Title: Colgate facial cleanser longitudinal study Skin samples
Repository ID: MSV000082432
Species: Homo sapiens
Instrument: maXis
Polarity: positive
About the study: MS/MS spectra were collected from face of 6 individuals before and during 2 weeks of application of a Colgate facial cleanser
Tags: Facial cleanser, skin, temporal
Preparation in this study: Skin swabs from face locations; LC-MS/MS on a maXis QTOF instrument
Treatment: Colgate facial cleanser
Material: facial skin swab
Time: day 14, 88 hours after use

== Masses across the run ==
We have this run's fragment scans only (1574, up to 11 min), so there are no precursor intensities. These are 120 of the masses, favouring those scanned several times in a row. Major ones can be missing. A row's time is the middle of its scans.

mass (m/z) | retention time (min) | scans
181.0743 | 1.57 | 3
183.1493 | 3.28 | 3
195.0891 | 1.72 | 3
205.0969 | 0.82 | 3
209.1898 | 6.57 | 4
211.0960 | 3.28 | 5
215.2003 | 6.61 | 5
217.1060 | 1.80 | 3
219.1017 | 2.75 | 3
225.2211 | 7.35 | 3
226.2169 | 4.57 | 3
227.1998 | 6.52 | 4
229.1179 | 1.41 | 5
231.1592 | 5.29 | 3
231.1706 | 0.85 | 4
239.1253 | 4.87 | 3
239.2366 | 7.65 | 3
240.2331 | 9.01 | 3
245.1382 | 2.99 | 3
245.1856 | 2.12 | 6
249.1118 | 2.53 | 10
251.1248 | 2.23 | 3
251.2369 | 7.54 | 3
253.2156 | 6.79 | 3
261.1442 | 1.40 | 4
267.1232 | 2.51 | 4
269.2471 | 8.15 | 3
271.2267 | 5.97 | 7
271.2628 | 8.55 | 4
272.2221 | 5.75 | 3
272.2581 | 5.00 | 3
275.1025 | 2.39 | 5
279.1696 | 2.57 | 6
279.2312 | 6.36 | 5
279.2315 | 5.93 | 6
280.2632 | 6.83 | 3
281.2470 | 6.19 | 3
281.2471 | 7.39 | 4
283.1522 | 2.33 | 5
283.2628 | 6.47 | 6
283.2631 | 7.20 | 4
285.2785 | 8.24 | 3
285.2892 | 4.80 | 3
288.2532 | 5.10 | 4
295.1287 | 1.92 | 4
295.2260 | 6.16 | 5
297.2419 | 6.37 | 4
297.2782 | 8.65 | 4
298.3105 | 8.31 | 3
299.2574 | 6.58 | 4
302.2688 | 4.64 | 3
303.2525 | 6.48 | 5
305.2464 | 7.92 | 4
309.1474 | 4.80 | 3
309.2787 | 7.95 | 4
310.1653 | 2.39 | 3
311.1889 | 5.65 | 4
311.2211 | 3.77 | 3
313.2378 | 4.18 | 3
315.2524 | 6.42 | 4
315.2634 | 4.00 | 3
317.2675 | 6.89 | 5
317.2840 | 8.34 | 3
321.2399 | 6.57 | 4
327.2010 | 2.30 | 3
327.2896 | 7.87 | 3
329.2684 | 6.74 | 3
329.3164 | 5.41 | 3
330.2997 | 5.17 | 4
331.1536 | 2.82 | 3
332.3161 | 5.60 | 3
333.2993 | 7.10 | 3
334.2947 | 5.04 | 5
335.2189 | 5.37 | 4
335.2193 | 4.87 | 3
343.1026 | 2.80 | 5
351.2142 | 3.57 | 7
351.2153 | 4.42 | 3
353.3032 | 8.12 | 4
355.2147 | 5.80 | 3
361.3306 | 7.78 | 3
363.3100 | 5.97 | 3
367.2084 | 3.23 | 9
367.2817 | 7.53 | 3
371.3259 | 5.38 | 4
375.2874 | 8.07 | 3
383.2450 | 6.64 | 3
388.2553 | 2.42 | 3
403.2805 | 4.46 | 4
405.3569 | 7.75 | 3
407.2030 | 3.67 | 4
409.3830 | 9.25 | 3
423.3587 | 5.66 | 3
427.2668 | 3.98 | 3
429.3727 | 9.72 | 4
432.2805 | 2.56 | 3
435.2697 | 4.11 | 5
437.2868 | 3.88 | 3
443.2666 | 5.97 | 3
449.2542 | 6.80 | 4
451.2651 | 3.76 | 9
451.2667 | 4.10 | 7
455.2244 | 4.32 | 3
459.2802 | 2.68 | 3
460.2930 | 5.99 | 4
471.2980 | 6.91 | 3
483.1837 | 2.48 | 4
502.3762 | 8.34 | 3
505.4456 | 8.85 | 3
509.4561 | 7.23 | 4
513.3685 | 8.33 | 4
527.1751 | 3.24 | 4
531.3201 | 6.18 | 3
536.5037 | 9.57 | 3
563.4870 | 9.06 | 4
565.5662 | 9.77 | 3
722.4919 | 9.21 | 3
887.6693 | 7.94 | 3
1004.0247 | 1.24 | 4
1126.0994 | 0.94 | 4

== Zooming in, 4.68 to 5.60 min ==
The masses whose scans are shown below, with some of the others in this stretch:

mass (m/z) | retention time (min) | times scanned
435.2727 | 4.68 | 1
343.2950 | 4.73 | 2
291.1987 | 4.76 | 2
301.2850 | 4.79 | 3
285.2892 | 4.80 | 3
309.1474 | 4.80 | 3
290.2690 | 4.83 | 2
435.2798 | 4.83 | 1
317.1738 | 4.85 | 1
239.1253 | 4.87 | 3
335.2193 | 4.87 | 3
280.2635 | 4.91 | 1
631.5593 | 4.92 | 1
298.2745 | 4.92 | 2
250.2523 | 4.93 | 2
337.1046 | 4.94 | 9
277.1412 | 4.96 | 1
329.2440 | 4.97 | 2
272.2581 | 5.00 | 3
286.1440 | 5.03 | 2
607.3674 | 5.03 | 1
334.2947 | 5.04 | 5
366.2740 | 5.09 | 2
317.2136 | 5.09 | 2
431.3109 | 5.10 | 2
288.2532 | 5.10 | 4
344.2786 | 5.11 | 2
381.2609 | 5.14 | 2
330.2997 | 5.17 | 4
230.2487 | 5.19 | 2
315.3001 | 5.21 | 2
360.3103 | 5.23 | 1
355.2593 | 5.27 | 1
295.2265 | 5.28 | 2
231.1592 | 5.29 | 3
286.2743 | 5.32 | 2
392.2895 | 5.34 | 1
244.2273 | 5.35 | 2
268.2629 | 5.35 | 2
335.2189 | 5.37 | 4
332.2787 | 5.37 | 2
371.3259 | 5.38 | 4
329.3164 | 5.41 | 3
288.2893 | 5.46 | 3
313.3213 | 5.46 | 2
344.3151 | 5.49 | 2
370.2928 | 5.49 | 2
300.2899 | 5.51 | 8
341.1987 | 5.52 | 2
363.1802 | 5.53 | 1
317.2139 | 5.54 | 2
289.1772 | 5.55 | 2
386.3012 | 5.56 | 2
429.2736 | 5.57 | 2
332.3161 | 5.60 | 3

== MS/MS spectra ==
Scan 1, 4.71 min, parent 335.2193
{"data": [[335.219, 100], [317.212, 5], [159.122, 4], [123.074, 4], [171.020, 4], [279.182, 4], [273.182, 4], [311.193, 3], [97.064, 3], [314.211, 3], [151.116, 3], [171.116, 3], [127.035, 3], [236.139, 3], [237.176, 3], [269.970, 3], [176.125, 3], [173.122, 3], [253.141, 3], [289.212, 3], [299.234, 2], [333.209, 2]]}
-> The ion is C20H31O4+. A better scan would help confirm this.

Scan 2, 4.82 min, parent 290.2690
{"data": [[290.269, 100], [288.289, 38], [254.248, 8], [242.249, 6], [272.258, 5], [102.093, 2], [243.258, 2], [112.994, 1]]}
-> The ion is C16H36NO3+. A better scan would help confirm this.

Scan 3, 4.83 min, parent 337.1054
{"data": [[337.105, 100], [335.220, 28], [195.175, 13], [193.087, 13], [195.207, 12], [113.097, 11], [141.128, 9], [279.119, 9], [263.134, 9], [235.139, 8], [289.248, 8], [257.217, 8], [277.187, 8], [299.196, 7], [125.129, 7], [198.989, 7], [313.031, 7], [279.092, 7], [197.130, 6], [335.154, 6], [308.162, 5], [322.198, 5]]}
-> Ion formula probably C18H18NaO5+. Another ion of the same compound would help confirm this.

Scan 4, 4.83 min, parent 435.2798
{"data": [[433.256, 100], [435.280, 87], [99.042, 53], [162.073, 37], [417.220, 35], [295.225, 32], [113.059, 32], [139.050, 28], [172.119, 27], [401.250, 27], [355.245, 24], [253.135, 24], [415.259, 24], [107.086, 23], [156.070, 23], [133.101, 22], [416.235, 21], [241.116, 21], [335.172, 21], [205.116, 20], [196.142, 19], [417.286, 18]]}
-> Small ions: 133.101 C10H13+, 107.086 C8H11+. Formula: undetermined. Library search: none.

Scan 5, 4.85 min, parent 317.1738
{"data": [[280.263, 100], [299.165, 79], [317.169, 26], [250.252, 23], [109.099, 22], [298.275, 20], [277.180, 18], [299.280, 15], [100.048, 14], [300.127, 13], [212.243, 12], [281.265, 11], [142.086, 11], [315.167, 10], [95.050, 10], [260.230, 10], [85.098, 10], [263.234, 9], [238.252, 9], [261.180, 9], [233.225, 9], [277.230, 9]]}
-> Ion formula probably C19H25O4+. A better scan would help confirm this. Much of the strong signal is not assigned to this ion.

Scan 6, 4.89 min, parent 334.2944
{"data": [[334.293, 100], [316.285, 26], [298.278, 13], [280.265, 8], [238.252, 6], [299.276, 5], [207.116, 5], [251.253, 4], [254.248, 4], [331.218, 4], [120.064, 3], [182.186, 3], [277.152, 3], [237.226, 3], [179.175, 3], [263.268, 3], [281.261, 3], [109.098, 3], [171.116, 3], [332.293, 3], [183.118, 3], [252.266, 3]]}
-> C18H40NO4+; most likely C18H39NO4 as [M+H]+. No structure assigned.

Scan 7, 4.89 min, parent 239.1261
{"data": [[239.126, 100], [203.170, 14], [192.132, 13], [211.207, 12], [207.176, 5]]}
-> Ion formula probably C11H20NaO4+. A better scan would help confirm this.

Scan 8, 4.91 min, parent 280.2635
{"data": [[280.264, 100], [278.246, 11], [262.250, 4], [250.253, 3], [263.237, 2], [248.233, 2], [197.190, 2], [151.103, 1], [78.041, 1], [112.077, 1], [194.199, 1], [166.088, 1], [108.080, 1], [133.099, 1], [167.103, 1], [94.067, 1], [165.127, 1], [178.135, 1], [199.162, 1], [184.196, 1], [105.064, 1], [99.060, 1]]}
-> The ion is C18H34NO+.

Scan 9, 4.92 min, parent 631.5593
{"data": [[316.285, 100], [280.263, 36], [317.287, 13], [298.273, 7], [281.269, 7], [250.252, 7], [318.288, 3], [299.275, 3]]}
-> Ion formula probably C36H75N2O6+.
Peak formulas, by exact mass: 250.252 C17H32N+; 280.263 C18H34NO+; 298.273 C18H36NO2+; 316.285 C18H38NO3+

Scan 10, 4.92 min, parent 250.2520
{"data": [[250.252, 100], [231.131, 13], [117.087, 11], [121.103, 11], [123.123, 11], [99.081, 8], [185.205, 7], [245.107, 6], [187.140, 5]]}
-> The ion is C17H32N+. A better scan would help confirm this.

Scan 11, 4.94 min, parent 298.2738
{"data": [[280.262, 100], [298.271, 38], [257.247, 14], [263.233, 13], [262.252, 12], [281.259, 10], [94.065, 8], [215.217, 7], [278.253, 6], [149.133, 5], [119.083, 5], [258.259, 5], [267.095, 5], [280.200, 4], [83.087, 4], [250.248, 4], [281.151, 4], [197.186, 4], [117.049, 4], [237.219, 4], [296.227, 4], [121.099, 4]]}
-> C18H36NO2+; most likely C18H35NO2 as [M+H]+. No structure assigned.
Peak formulas, by exact mass: 94.065 C6H8N+; 149.133 C11H17+; 257.247 C16H33O2+ (loss of C2H3N); 262.252 C18H32N+ (loss of 2 H2O); 280.262 C18H34NO+ (loss of H2O); 298.271 C18H36NO2+ (precursor)
Structure candidates for C18H35NO2 [M+H]+, most likely first: Cassine, CC(=O)CCCCCCCCCCC1CCC(O)C(C)N1, p=0.14; not listed, p=0.86

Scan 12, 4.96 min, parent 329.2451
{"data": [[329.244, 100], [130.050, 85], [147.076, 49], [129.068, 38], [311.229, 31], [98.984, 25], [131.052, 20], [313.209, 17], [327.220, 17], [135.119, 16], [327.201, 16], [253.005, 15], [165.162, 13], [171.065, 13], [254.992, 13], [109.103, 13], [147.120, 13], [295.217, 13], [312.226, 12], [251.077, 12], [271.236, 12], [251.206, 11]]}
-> The ion is C17H33N2O4+. A better scan would help confirm this. Much of the strong signal is not assigned to this ion.

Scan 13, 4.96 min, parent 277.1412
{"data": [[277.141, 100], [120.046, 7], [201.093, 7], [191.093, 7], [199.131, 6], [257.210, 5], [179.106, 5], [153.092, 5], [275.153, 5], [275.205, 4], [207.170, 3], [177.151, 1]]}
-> Ion formula probably C14H22NaO4+. A better scan would help confirm this.

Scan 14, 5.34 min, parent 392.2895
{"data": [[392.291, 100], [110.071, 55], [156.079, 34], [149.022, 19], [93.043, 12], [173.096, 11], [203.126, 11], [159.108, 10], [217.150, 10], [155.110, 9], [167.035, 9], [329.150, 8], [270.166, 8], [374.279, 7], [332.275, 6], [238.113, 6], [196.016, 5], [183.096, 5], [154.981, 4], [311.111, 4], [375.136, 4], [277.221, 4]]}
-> C22H38N3O3+; most likely C22H37N3O3 as [M+H]+. No structure assigned. Class: Carboxylic acids and derivatives.
Peak formulas, by exact mass: 93.043 C5H5N2+; 110.071 C5H8N3+; 149.022 C8H5O3+; 173.096 C12H13O+; 374.279 C22H36N3O2+ (loss of H2O); 392.291 C22H38N3O3+ (precursor)

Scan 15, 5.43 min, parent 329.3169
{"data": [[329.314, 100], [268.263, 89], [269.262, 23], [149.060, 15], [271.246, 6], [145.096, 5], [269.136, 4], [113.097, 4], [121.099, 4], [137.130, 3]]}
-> C19H41N2O2+; most likely C19H40N2O2 as [M+H]+. No structure assigned. A better scan would help confirm this.
Peak formulas, by exact mass: 113.097 C7H13O+; 145.096 C6H13N2O2+; 268.263 C17H34NO+ (loss of C2H7NO); 329.314 C19H41N2O2+ (precursor)
Structure candidates for C19H40N2O2 [M+H]+, most likely first: N,N-dimethyl-3-(tetradecanoylamino)propan-1-amine oxide, CCCCCCCCCCCCCC(=O)NCCC[N+](C)(C)[O-], p=0.42; not listed, p=0.58

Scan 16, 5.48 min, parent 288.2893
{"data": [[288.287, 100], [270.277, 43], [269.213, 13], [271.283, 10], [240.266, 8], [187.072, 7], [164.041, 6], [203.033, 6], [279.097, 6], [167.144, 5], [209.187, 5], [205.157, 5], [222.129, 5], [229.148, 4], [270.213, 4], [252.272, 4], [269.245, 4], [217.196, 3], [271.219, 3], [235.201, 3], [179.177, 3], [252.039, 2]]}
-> Ion formula probably C17H38NO2+.

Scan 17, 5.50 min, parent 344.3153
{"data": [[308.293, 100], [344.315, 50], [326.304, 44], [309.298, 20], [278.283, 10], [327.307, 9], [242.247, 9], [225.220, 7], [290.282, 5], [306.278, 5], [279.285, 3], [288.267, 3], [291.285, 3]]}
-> C20H42NO3+; most likely C20H41NO3 as [M+H]+. No structure assigned.
Peak formulas, by exact mass: 225.220 C15H29O+; 242.247 C15H32NO+; 278.283 C19H36N+; 290.282 C20H36N+ (loss of 3 H2O); 308.293 C20H38NO+ (loss of 2 H2O); 326.304 C20H40NO2+ (loss of H2O); 344.315 C20H42NO3+ (precursor)

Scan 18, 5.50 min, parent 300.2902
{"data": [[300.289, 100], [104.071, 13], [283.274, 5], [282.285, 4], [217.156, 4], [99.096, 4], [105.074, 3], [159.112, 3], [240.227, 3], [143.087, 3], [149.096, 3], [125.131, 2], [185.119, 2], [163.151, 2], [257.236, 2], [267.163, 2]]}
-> C18H38NO2+; most likely C18H37NO2 as [M+H]+. No structure assigned.

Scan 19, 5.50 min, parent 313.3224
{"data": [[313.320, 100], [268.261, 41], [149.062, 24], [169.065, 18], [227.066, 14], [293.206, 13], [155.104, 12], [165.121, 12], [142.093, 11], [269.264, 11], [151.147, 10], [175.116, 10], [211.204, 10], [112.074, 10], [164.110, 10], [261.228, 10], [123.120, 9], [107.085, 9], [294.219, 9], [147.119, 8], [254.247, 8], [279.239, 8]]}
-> Ion formula probably C19H41N2O+. A better scan would help confirm this.

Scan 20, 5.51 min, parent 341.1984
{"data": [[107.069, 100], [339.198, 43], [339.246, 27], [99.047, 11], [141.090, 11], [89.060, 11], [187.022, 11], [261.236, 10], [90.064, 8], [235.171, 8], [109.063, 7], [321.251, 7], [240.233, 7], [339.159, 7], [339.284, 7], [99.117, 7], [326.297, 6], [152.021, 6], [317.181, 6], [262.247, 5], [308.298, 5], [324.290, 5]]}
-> Tentatively 2-(2-undecoxyethoxy)ethyl hydrogen sulfate, CCCCCCCCCCCOCCOCCOS(=O)(=O)O or a related isomer (C15H32O6S, [M+H]+). Class: Organic sulfuric acids and derivatives. A better scan would help confirm this.
Peak formulas, by exact mass: 89.060 C4H9O2+; 99.117 C7H15+; 107.069 C4H11O3+; 141.090 C8H13O2+

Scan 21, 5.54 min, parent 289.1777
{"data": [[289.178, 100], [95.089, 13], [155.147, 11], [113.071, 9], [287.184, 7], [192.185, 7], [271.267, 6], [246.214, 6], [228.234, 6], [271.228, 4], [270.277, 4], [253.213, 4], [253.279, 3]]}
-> Ion formula probably C16H26NaO3+. Another ion of the same compound would help confirm this.

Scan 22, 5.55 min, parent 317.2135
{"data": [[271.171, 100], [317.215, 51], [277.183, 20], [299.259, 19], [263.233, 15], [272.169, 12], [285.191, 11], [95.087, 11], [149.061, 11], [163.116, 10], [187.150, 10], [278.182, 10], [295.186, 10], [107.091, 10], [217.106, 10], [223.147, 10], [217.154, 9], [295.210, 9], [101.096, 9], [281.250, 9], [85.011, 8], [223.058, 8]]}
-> Precursor loses C2H6O to 271.171. Small ions: 95.087 C7H11+. Candidate ion formulas, none certain: C17H33O3S+ 0.35. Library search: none.

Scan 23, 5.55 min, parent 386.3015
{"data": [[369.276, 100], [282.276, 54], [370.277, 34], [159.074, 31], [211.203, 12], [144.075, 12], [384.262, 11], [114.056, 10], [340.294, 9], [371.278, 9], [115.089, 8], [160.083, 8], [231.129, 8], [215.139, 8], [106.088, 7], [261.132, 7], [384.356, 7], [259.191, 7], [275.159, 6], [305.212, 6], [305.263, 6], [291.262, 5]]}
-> Ion formula probably C20H40N3O4+.

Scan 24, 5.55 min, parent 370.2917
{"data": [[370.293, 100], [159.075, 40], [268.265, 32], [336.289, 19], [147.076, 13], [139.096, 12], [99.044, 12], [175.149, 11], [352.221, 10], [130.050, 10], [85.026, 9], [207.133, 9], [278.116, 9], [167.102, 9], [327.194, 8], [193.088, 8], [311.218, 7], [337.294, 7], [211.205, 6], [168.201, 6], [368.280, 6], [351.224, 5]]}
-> Ion formula probably C21H40NO4+. A better scan would help confirm this.

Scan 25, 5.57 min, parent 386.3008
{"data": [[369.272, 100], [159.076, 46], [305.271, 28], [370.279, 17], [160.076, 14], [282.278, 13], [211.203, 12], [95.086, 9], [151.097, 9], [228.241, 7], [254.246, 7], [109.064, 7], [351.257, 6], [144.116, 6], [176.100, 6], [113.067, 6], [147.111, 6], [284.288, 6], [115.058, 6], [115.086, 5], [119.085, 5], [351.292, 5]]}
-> C20H40N3O4+; most likely C20H39N3O4 as [M+H]+. No structure assigned. Class: Carboxylic acids and derivatives.
Peak formulas, by exact mass: 95.086 C7H11+; 109.064 C7H9O+; 115.086 C5H11N2O+; 119.085 C9H11+; 147.111 C6H15N2O2+; 151.097 C6H15O4+; 159.076 C6H11N2O3+; 160.076 C10H10NO+; 254.246 C16H32NO+; 282.278 C18H36NO+; 369.272 C20H37N2O4+ (loss of NH3)
Structure candidates for C20H39N3O4 [M+H]+, most likely first: Citrulline-C14:0, CCCCCCCCCCCCCC(=O)NC(CCCNC(N)=O)C(=O)O (in silico), p=0.13; not listed, p=0.87

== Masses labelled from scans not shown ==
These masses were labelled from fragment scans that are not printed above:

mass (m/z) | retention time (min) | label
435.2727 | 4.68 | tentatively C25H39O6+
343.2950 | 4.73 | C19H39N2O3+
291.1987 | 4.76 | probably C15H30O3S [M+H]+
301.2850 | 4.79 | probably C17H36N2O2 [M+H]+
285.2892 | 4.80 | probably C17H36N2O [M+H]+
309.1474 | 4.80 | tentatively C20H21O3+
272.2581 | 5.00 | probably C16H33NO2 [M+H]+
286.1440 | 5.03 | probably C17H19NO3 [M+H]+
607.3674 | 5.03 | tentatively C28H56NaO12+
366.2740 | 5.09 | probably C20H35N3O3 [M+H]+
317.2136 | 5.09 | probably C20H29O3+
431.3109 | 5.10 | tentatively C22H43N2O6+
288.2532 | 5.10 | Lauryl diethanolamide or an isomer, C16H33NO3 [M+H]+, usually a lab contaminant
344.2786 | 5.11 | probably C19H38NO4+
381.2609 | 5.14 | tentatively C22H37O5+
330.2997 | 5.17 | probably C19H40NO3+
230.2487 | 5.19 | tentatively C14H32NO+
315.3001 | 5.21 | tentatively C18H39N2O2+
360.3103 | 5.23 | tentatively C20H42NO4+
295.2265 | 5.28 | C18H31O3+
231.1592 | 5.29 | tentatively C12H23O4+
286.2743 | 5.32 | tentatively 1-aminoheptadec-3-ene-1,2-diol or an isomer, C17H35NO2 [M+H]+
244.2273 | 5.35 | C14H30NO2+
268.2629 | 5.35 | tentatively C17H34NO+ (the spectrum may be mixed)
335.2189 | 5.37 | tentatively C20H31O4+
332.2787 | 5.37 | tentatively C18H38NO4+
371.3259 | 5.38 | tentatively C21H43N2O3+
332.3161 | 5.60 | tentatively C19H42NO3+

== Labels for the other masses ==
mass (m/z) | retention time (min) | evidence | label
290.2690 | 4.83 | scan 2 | probably C16H36NO3+
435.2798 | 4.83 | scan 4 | unassigned
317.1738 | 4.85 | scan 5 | tentatively C19H25O4+ (the spectrum may be mixed)
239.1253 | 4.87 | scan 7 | tentatively C11H20NaO4+
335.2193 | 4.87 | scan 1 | probably C20H31O4+
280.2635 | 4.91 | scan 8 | probably C18H34NO+
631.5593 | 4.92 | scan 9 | tentatively C36H75N2O6+
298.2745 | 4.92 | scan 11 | probably C18H35NO2 [M+H]+
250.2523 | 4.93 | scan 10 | probably C17H32N+
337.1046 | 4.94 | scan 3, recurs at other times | tentatively C18H18NaO5+ (perhaps background, or a peak's tail)
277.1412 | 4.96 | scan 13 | tentatively C14H22NaO4+
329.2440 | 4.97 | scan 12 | probably C17H33N2O4+ (the spectrum may be mixed)
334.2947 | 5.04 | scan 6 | probably C18H39NO4 [M+H]+
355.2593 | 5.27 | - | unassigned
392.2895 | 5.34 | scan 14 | probably C22H37N3O3 [M+H]+
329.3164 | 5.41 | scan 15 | probably C19H40N2O2 [M+H]+
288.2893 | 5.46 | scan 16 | tentatively C17H38NO2+
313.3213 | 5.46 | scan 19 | tentatively C19H41N2O+
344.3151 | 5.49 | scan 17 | probably C20H41NO3 [M+H]+
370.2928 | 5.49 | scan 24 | tentatively C21H40NO4+
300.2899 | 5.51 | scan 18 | probably C18H37NO2 [M+H]+
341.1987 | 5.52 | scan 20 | tentatively 2-(2-undecoxyethoxy)ethyl hydrogen sulfate or an isomer, C15H32O6S [M+H]+, usually a lab contaminant
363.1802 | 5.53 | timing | probably [M+Na]+ of the molecule that gives 341.1987 (tentatively 2-(2-undecoxyethoxy)ethyl hydrogen sulfate or an isomer), usually a lab contaminant
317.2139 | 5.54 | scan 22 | unassigned
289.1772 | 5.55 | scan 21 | tentatively C16H26NaO3+
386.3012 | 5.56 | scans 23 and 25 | probably C20H39N3O4 [M+H]+
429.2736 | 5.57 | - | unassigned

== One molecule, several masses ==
- At 5.52 min, 2 masses probably come from one molecule, tentatively 2-(2-undecoxyethoxy)ethyl hydrogen sulfate or an isomer (C15H32O6S), usually a lab contaminant: 341.1987 [M+H]+ and 363.1802 [M+Na]+.